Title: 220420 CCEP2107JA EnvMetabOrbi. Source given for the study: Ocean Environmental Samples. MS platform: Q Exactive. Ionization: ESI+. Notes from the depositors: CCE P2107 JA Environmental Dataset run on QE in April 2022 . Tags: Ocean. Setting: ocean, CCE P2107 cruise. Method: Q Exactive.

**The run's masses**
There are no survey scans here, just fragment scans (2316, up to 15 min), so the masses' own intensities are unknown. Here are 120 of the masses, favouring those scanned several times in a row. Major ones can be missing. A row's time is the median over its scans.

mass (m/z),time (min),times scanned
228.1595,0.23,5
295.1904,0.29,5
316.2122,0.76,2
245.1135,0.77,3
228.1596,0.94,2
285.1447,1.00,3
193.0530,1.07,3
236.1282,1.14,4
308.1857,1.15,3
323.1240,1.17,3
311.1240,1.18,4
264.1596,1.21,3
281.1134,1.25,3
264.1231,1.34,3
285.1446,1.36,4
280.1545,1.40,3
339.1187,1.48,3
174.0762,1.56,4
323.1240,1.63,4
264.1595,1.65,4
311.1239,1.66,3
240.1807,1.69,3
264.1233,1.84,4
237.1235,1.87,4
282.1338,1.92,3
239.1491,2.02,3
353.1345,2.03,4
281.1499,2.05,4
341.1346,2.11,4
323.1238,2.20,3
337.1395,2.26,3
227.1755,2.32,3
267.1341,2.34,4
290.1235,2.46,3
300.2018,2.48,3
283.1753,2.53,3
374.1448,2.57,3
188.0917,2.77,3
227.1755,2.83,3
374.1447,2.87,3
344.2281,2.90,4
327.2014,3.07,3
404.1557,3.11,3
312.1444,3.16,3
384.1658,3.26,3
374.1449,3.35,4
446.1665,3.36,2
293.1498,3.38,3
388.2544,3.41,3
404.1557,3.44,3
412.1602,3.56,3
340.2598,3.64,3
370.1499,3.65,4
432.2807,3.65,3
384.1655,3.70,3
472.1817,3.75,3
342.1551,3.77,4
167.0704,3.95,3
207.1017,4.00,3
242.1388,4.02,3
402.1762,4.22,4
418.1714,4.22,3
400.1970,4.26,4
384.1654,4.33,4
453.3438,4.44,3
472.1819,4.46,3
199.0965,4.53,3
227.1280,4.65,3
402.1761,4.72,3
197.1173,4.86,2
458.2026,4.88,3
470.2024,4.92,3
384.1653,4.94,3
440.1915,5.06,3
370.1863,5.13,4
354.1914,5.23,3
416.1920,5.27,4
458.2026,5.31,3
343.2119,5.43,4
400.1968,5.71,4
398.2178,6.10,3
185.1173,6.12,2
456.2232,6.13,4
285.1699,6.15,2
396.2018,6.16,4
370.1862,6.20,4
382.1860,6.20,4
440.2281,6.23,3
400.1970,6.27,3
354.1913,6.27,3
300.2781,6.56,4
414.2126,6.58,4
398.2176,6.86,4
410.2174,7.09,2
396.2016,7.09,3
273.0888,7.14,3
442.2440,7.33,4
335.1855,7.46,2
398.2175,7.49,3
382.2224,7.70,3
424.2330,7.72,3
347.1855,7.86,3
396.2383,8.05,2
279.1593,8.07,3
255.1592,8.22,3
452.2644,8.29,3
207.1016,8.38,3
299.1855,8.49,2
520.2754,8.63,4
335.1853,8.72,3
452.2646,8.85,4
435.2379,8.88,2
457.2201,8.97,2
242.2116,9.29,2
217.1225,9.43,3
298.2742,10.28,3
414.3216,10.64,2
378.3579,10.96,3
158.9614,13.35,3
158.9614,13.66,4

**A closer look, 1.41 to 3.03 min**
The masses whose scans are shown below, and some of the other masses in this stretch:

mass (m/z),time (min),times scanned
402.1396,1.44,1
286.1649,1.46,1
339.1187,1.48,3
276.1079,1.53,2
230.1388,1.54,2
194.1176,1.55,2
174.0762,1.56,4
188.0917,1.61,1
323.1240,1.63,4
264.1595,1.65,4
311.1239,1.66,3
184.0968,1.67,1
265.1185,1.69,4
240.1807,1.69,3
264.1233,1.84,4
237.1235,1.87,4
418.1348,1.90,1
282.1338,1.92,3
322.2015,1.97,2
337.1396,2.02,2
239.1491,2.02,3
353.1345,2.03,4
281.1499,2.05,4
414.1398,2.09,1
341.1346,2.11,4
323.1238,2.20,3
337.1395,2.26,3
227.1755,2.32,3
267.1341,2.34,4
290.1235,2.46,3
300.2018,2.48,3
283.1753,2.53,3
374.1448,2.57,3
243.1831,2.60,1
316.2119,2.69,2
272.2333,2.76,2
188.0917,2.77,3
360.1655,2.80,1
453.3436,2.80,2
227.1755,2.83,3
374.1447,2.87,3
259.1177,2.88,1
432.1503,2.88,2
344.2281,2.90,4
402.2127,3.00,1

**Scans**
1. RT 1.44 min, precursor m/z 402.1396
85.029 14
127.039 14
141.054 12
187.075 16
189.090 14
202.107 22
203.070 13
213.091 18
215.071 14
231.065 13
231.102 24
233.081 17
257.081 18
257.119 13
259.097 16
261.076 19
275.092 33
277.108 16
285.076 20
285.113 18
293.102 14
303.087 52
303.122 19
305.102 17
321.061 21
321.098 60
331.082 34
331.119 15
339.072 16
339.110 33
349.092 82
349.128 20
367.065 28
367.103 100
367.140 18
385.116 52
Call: Composition C17H24NO10+; not identified further.
Peaks: 85.029 C4H5O2+; 127.039 C6H7O3+; 141.054 C7H9O3+; 187.075 C12H11O2+; 189.090 C12H13O2+; 202.107 C9H16NO4+; 203.070 C12H11O3+; 213.091 C14H13O2+; 215.071 C13H11O3+; 231.102 C14H15O3+; 233.081 C13H13O4+; 257.081 C15H13O4+; 259.097 C15H15O4+; 261.076 C14H13O5+; 275.092 C15H15O5+; 277.108 C15H17O5+; 285.076 C16H13O5+; 293.102 C15H17O6+; 303.087 C16H15O6+; 305.102 C16H17O6+; 321.061 C15H13O8+; 321.098 C16H17O7+; 331.082 C17H15O7+; 339.072 C15H15O9+; 349.092 C17H17O8+ loss of 2 H2O + NH3; 367.103 C17H19O9+ loss of H2O + NH3

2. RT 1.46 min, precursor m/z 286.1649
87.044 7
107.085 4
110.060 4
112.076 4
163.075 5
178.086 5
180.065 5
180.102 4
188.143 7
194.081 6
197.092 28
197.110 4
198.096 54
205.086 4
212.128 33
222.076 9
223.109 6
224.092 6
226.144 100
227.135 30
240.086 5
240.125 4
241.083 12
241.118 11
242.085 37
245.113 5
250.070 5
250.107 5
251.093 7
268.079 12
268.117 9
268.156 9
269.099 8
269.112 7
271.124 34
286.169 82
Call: Ion formula probably C14H24NO5+.

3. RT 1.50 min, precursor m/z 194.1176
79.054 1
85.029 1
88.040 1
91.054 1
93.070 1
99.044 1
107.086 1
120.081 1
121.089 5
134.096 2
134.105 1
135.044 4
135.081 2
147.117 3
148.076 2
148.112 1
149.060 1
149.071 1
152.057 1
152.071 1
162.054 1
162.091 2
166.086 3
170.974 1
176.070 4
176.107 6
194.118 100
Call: Composition C11H16NO2+; not identified further.
Peaks: 79.054 C6H7+; 85.029 C4H5O2+; 88.040 C3H6NO2+; 91.054 C7H7+; 93.070 C7H9+; 99.044 C5H7O2+ loss of C6H9N; 107.086 C8H11+ loss of C3H5NO2; 120.081 C8H10N+ loss of C3H6O2; 121.089 C8H11N+•; 134.096 C9H12N+ loss of C2H4O2; 135.044 C8H7O2+ loss of C3H9N; 135.081 C9H11O+ loss of C2H5NO; 148.076 C9H10NO+ loss of C2H6O; 148.112 C10H14N+ loss of CH2O2; 149.060 C9H9O2+ loss of C2H7N; 152.071 C8H10NO2+ loss of C3H6; 162.091 C10H12NO+ loss of CH4O; 166.086 C9H12NO2+ loss of C2H4; 176.107 C11H14NO+ loss of H2O; 194.118 precursor

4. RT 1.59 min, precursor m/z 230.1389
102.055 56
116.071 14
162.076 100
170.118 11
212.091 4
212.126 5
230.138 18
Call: Ion C11H20NO4+, likely [M+H]+ of C11H19NO4; structure open. Class: Carboxylic acids and derivatives.
Peaks: 102.055 C4H8NO2+; 116.071 C5H10NO2+; 162.076 C6H12NO4+ loss of C5H8; 170.118 C9H16NO2+ loss of C2H4O2; 230.138 precursor

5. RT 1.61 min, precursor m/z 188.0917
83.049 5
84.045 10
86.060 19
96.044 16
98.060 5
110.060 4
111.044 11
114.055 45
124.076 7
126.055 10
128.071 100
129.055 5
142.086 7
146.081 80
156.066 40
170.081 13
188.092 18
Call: Composition C8H14NO4+; not identified further.
Peaks: 83.049 C5H7O+; 84.045 C4H6NO+; 86.060 C4H8NO+; 96.044 C5H6NO+ loss of C3H8O3; 98.060 C5H8NO+ loss of C3H6O3; 110.060 C6H8NO+ loss of C2H6O3; 111.044 C6H7O2+ loss of C2H7NO2; 114.055 C5H8NO2+ loss of C3H6O2; 124.076 C7H10NO+ loss of CH2O2 + H2O; 126.055 C6H8NO2+ loss of C2H6O2; 128.071 C6H10NO2+ loss of C2H4O2; 129.055 C6H9O3+ loss of C2H5NO; 142.086 C7H12NO2+ loss of CH2O2; 146.081 C6H12NO3+ loss of C2H2O; 156.066 C7H10NO3+ loss of CH4O; 170.081 C8H12NO3+ loss of H2O; 188.092 precursor

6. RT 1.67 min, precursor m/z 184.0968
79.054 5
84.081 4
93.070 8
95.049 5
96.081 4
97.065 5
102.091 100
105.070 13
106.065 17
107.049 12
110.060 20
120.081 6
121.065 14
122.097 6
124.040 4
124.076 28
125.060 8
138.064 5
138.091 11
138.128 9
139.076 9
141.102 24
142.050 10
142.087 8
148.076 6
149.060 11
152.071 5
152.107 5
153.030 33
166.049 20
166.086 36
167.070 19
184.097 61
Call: Composition C9H14NO3+; not identified further.
Candidates for C9H10O3 [M+NH4]+, with the chance of each: 3-(4-hydroxyphenyl)propionic acid, O=C(O)CCc1ccc(O)cc1, p=0.16; O=C(O)CC(O)c1ccccc1, p=0.04; something else, p=0.80
Peaks: 79.054 C6H7+; 84.081 C5H10N+; 93.070 C7H9+ loss of C2H5NO3; 95.049 C6H7O+ loss of C3H7NO2; 96.081 C6H10N+ loss of C3H4O3; 97.065 C6H9O+ loss of C3H5NO2; 102.091 C5H12NO+ loss of C4H2O2; 105.070 C8H9+ loss of CH5NO3; 106.065 C7H8N+ loss of C2H6O3; 107.049 C7H7O+ loss of C2H7NO2; 110.060 C6H8NO+ loss of C3H6O2; 120.081 C8H10N+ loss of CH2O2 + H2O; 121.065 C8H9O+ loss of CH5NO2; 122.097 C8H12N+ loss of CH2O3; 124.040 C6H6NO2+ loss of C3H8O; 124.076 C7H10NO+ loss of C2H4O2; 125.060 C7H9O2+ loss of C2H5NO; 138.091 C8H12NO+ loss of CH2O2; 139.076 C8H11O2+ loss of CH3NO; 142.050 C6H8NO3+ loss of C3H6; 142.087 C7H12NO2+ loss of C2H2O; 148.076 C9H10NO+ loss of 2 H2O; 149.060 C9H9O2+ loss of H2O + NH3; 152.071 C8H10NO2+ loss of CH4O; 166.086 C9H12NO2+ loss of H2O; 167.070 C9H11O3+ loss of NH3; 184.097 precursor

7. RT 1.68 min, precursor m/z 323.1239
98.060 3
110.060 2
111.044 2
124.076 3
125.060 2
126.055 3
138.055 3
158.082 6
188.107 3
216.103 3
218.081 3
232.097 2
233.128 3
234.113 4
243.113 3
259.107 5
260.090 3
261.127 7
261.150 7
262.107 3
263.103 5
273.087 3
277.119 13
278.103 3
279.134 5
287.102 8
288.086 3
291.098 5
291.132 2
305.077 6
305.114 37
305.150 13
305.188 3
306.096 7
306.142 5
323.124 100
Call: Composition C15H19N2O6+; not identified further.
Peaks: 98.060 C5H8NO+; 110.060 C6H8NO+; 111.044 C6H7O2+; 124.076 C7H10NO+; 125.060 C7H9O2+; 126.055 C6H8NO2+; 138.055 C7H8NO2+; 158.082 C7H12NO3+; 188.107 C12H14NO+; 216.103 C13H14NO2+; 218.081 C12H12NO3+; 232.097 C13H14NO3+ loss of C2H5NO3; 233.128 C13H17N2O2+ loss of C2H2O4; 234.113 C13H16NO3+ loss of C2H3NO3; 243.113 C14H15N2O2+ loss of CH4O4; 262.107 C14H16NO4+ loss of CH3NO2; 263.103 C13H15N2O4+ loss of C2H4O2; 273.087 C14H13N2O4+; 277.119 C14H17N2O4+ loss of CH2O2; 278.103 C14H16NO5+ loss of CH3NO; 279.134 C14H19N2O4+ loss of CO2; 287.102 C15H15N2O4+ loss of 2 H2O; 288.086 C15H14NO5+ loss of H2O + NH3; 291.098 C14H15N2O5+ loss of CH4O; 305.114 C15H17N2O5+ loss of H2O; 323.124 precursor

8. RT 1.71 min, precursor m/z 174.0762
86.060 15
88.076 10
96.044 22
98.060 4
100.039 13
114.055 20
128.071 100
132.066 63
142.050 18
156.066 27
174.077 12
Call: Ion C7H12NO4+, likely [M+H]+ of C7H11NO4; structure open. Class: Carboxylic acids and derivatives.
Peaks: 86.060 C4H8NO+ loss of C3H4O3; 88.076 C4H10NO+ loss of C3H2O3; 96.044 C5H6NO+ loss of C2H6O3; 98.060 C5H8NO+ loss of C2H4O3; 100.039 C4H6NO2+ loss of C3H6O2; 114.055 C5H8NO2+ loss of C2H4O2; 128.071 C6H10NO2+ loss of CH2O2; 132.066 C5H10NO3+ loss of C2H2O; 142.050 C6H8NO3+ loss of CH4O; 156.066 C7H10NO3+ loss of H2O; 174.077 precursor

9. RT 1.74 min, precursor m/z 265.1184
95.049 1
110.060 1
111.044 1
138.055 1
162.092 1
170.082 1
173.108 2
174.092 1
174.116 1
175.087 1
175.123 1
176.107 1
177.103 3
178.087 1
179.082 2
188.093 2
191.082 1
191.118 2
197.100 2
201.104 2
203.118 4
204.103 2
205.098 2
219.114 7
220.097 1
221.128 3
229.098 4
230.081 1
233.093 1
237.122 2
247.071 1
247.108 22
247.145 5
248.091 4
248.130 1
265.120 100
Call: Composition C13H17N2O4+; not identified further.
Peaks: 95.049 C6H7O+; 110.060 C6H8NO+; 111.044 C6H7O2+; 138.055 C7H8NO2+; 162.092 C10H12NO+; 170.082 C8H12NO3+ loss of C5H5NO; 173.108 C11H13N2+ loss of C2H4O4; 174.092 C11H12NO+ loss of C2H5NO3; 175.087 C10H11N2O+ loss of C3H6O3; 175.123 C11H15N2+ loss of C2H2O4; 176.107 C11H14NO+ loss of C2H3NO3; 177.103 C10H13N2O+ loss of C3H4O3; 178.087 C10H12NO2+ loss of C3H5NO2; 179.082 C9H11N2O2+ loss of C4H6O2; 188.093 C8H14NO4+ loss of C5H3N; 191.082 C10H11N2O2+ loss of C3H6O2; 191.118 C11H15N2O+ loss of C2H2O3; 203.118 C12H15N2O+ loss of CH2O3; 204.103 C12H14NO2+ loss of CH3NO2; 205.098 C11H13N2O2+ loss of C2H4O2; 219.114 C12H15N2O2+ loss of CH2O2; 220.097 C12H14NO3+ loss of CH3NO; 221.128 C12H17N2O2+ loss of CO2; 230.081 C13H12NO3+ loss of H2O + NH3; 233.093 C12H13N2O3+ loss of CH4O; 247.108 C13H15N2O3+ loss of H2O; 248.091 C13H14NO4+ loss of NH3; 265.120 precursor

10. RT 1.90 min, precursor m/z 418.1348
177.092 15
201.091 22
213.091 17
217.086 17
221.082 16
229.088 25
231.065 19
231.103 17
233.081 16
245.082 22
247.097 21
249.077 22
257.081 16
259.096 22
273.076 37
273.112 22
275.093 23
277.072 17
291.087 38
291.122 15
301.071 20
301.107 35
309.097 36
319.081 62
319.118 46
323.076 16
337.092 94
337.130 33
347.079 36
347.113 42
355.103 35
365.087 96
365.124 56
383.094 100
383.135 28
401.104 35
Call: Ion formula probably C17H24NO11+.
Peaks: 177.092 C11H13O2+; 201.091 C13H13O2+; 213.091 C14H13O2+; 217.086 C13H13O3+; 221.082 C12H13O4+; 233.081 C13H13O4+; 245.082 C14H13O4+; 247.097 C14H15O4+; 249.077 C13H13O5+; 257.081 C15H13O4+; 259.096 C15H15O4+; 273.076 C15H13O5+; 273.112 C16H17O4+; 275.093 C15H15O5+; 277.072 C14H13O6+; 291.087 C15H15O6+; 291.122 C16H19O5+; 301.071 C16H13O6+; 309.097 C15H17O7+; 319.081 C16H15O7+; 323.076 C15H15O8+; 337.092 C16H17O8+; 355.103 C16H19O9+ loss of CH5NO2; 365.087 C17H17O9+ loss of 2 H2O + NH3

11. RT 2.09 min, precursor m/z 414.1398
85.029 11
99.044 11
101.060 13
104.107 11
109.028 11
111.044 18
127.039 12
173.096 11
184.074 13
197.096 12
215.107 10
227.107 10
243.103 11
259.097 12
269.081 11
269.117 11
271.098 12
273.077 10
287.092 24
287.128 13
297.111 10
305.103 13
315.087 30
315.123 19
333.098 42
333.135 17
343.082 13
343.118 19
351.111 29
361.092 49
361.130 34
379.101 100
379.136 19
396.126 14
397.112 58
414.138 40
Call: Ion C18H24NO10+, likely [M+NH4]+ of C18H20O10; structure open.
Peaks: 85.029 C4H5O2+; 99.044 C5H7O2+; 101.060 C5H9O2+; 109.028 C6H5O2+; 111.044 C6H7O2+; 127.039 C6H7O3+; 173.096 C12H13O+; 197.096 C14H13O+; 215.107 C14H15O2+; 227.107 C15H15O2+; 243.103 C15H15O3+; 259.097 C15H15O4+; 269.081 C16H13O4+; 269.117 C17H17O3+; 287.092 C16H15O5+; 287.128 C17H19O4+; 305.103 C16H17O6+; 315.087 C17H15O6+; 343.082 C18H15O7+; 361.092 C18H17O8+ loss of 2 H2O + NH3; 397.112 C18H21O10+ loss of NH3; 414.138 precursor

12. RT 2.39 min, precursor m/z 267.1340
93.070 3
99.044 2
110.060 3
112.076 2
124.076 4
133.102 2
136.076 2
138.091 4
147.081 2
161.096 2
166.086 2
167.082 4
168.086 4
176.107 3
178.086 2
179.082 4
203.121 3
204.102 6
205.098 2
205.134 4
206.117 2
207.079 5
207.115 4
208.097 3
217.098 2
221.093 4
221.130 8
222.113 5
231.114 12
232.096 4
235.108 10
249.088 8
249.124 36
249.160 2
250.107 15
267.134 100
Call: Ion C13H19N2O4+, likely [M+H]+ of C13H18N2O4; structure open.
Peaks: 93.070 C7H9+; 99.044 C5H7O2+; 110.060 C6H8NO+; 112.076 C6H10NO+; 124.076 C7H10NO+; 133.102 C10H13+; 136.076 C8H10NO+; 138.091 C8H12NO+; 147.081 C10H11O+; 161.096 C11H13O+; 166.086 C9H12NO2+; 167.082 C8H11N2O2+; 176.107 C11H14NO+ loss of C2H5NO3; 178.086 C10H12NO2+ loss of C3H7NO2; 179.082 C9H11N2O2+ loss of C4H8O2; 204.102 C12H14NO2+ loss of CH5NO2; 205.098 C11H13N2O2+ loss of C2H6O2; 205.134 C12H17N2O+ loss of CH2O3; 206.117 C12H16NO2+ loss of CH3NO2; 208.097 C11H14NO3+ loss of C2H5NO; 217.098 C12H13N2O2+; 221.093 C11H13N2O3+ loss of C2H6O; 221.130 C12H17N2O2+ loss of CH2O2; 222.113 C12H16NO3+ loss of CH3NO; 232.096 C13H14NO3+ loss of H2O + NH3; 235.108 C12H15N2O3+ loss of CH4O; 249.124 C13H17N2O3+ loss of H2O; 250.107 C13H16NO4+ loss of NH3; 267.134 precursor

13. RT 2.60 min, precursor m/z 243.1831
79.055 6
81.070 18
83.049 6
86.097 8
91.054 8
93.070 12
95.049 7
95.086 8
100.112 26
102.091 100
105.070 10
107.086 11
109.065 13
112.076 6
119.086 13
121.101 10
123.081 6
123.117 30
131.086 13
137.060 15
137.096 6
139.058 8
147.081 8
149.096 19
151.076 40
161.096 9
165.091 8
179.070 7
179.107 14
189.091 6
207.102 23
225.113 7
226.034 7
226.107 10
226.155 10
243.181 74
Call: Small ions: 123.117 C9H15+, 121.101 C9H13+, 119.086 C9H11+, 112.076 C6H10NO+, 107.086 C8H11+, 105.070 C8H9+, 102.091 C5H12NO+, 100.112 C6H14N+, 95.086 C7H11+, 93.070 C7H9+, 91.054 C7H7+, 86.097 C5H12N+, 81.070 C6H9+, 79.055 C6H7+.

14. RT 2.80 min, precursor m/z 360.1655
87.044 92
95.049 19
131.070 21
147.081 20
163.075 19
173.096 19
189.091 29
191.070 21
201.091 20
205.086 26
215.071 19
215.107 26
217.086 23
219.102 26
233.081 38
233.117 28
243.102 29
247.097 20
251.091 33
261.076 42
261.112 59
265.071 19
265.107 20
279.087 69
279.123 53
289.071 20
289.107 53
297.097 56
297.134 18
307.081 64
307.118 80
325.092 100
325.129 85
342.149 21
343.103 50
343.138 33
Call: Ion C16H26NO8+, likely [M+NH4]+ of C16H22O8; structure open.
Peaks: 87.044 C4H7O2+; 95.049 C6H7O+; 131.070 C6H11O3+; 147.081 C10H11O+; 163.075 C10H11O2+; 173.096 C12H13O+; 189.091 C12H13O2+; 191.070 C11H11O3+; 201.091 C13H13O2+; 215.071 C13H11O3+; 215.107 C14H15O2+; 217.086 C13H13O3+; 219.102 C13H15O3+; 233.081 C13H13O4+; 233.117 C14H17O3+; 243.102 C15H15O3+; 247.097 C14H15O4+; 251.091 C13H15O5+; 261.076 C14H13O5+; 261.112 C15H17O4+; 265.071 C13H13O6+; 265.107 C14H17O5+; 279.087 C14H15O6+; 279.123 C15H19O5+; 289.107 C16H17O5+; 297.097 C14H17O7+; 297.134 C15H21O6+ loss of CH5NO2; 307.118 C16H19O6+ loss of 2 H2O + NH3; 325.129 C16H21O7+ loss of H2O + NH3; 343.138 C16H23O8+ loss of NH3

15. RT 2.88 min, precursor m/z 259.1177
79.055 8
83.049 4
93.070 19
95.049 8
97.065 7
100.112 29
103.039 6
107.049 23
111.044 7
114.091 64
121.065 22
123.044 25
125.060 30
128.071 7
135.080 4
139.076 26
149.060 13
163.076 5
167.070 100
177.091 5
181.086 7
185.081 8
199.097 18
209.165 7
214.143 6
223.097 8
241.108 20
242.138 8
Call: Ion C12H19O6+, likely [M+H]+ of C12H18O6; structure open.
Peaks: 79.055 C6H7+; 83.049 C5H7O+; 93.070 C7H9+; 95.049 C6H7O+; 97.065 C6H9O+; 103.039 C4H7O3+; 107.049 C7H7O+; 111.044 C6H7O2+; 121.065 C8H9O+; 123.044 C7H7O2+; 125.060 C7H9O2+; 135.080 C9H11O+; 139.076 C8H11O2+; 149.060 C9H9O2+; 163.076 C10H11O2+; 167.070 C9H11O3+ loss of C3H8O3; 177.091 C11H13O2+; 181.086 C10H13O3+ loss of C2H6O3; 185.081 C9H13O4+ loss of C3H6O2; 199.097 C10H15O4+ loss of C2H4O2; 223.097 C12H15O4+ loss of 2 H2O; 241.108 C12H17O5+ loss of H2O

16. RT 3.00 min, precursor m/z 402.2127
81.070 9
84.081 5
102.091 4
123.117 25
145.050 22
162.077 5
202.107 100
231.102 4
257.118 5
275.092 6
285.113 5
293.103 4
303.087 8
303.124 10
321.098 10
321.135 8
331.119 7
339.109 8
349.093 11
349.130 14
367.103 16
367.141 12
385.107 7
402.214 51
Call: Tentative formulas, best first: C19H32NO8+, score 0.22. Small ions: 145.050 C6H9O4+, 123.117 C9H15+, 81.070 C6H9+.

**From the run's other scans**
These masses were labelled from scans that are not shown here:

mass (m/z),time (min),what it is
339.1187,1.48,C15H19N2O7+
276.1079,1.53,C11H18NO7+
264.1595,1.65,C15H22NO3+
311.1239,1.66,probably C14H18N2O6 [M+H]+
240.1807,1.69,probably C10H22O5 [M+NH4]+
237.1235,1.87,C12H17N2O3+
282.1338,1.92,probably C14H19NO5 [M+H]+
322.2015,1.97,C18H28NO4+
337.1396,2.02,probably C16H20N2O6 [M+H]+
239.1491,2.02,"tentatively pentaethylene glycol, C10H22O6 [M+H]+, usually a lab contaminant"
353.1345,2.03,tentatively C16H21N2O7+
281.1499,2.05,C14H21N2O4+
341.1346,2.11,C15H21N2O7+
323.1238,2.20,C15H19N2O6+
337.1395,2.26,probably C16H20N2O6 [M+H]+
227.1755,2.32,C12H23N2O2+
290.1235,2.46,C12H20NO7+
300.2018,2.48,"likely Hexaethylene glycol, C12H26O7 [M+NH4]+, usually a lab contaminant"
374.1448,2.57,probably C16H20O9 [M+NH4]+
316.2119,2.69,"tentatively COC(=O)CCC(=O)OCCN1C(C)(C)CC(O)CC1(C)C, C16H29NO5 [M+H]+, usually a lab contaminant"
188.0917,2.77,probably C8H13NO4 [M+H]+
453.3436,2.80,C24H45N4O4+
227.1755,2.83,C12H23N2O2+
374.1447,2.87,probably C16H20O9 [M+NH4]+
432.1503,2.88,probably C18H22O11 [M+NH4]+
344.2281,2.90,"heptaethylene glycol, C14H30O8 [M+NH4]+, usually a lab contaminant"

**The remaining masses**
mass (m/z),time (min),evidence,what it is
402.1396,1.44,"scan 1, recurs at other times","C17H24NO10+ (perhaps background, or a peak's tail)"
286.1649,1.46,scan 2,tentatively C14H24NO5+
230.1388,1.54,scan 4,probably C11H19NO4 [M+H]+
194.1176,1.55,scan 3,C11H16NO2+
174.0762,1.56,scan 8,probably C7H11NO4 [M+H]+
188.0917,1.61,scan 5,C8H14NO4+
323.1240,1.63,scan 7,C15H19N2O6+
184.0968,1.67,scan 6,C9H14NO3+
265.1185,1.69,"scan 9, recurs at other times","C13H17N2O4+ (perhaps background, or a peak's tail)"
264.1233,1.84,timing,probably [M+H-H2O]+ of the molecule that gives 282.1338 (C14H19NO5)
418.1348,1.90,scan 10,tentatively C17H24NO11+
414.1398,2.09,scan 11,probably C18H20O10 [M+NH4]+
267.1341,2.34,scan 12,probably C13H18N2O4 [M+H]+
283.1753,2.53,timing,"probably [M+H]+ of the molecule that gives 300.2018 (likely Hexaethylene glycol), usually a lab contaminant"
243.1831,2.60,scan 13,no label
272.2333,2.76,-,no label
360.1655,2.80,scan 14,probably C16H22O8 [M+NH4]+
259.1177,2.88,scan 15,probably C12H18O6 [M+H]+
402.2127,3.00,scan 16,no label

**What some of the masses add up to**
- At 1.92 min, 2 masses probably come from one molecule, C14H19NO5: 282.1338 [M+H]+ and 264.1233 [M+H-H2O]+.
- At 2.48 min, 2 masses probably come from one molecule, likely Hexaethylene glycol (C12H26O7), usually a lab contaminant: 300.2018 [M+NH4]+ and 283.1753 [M+H]+.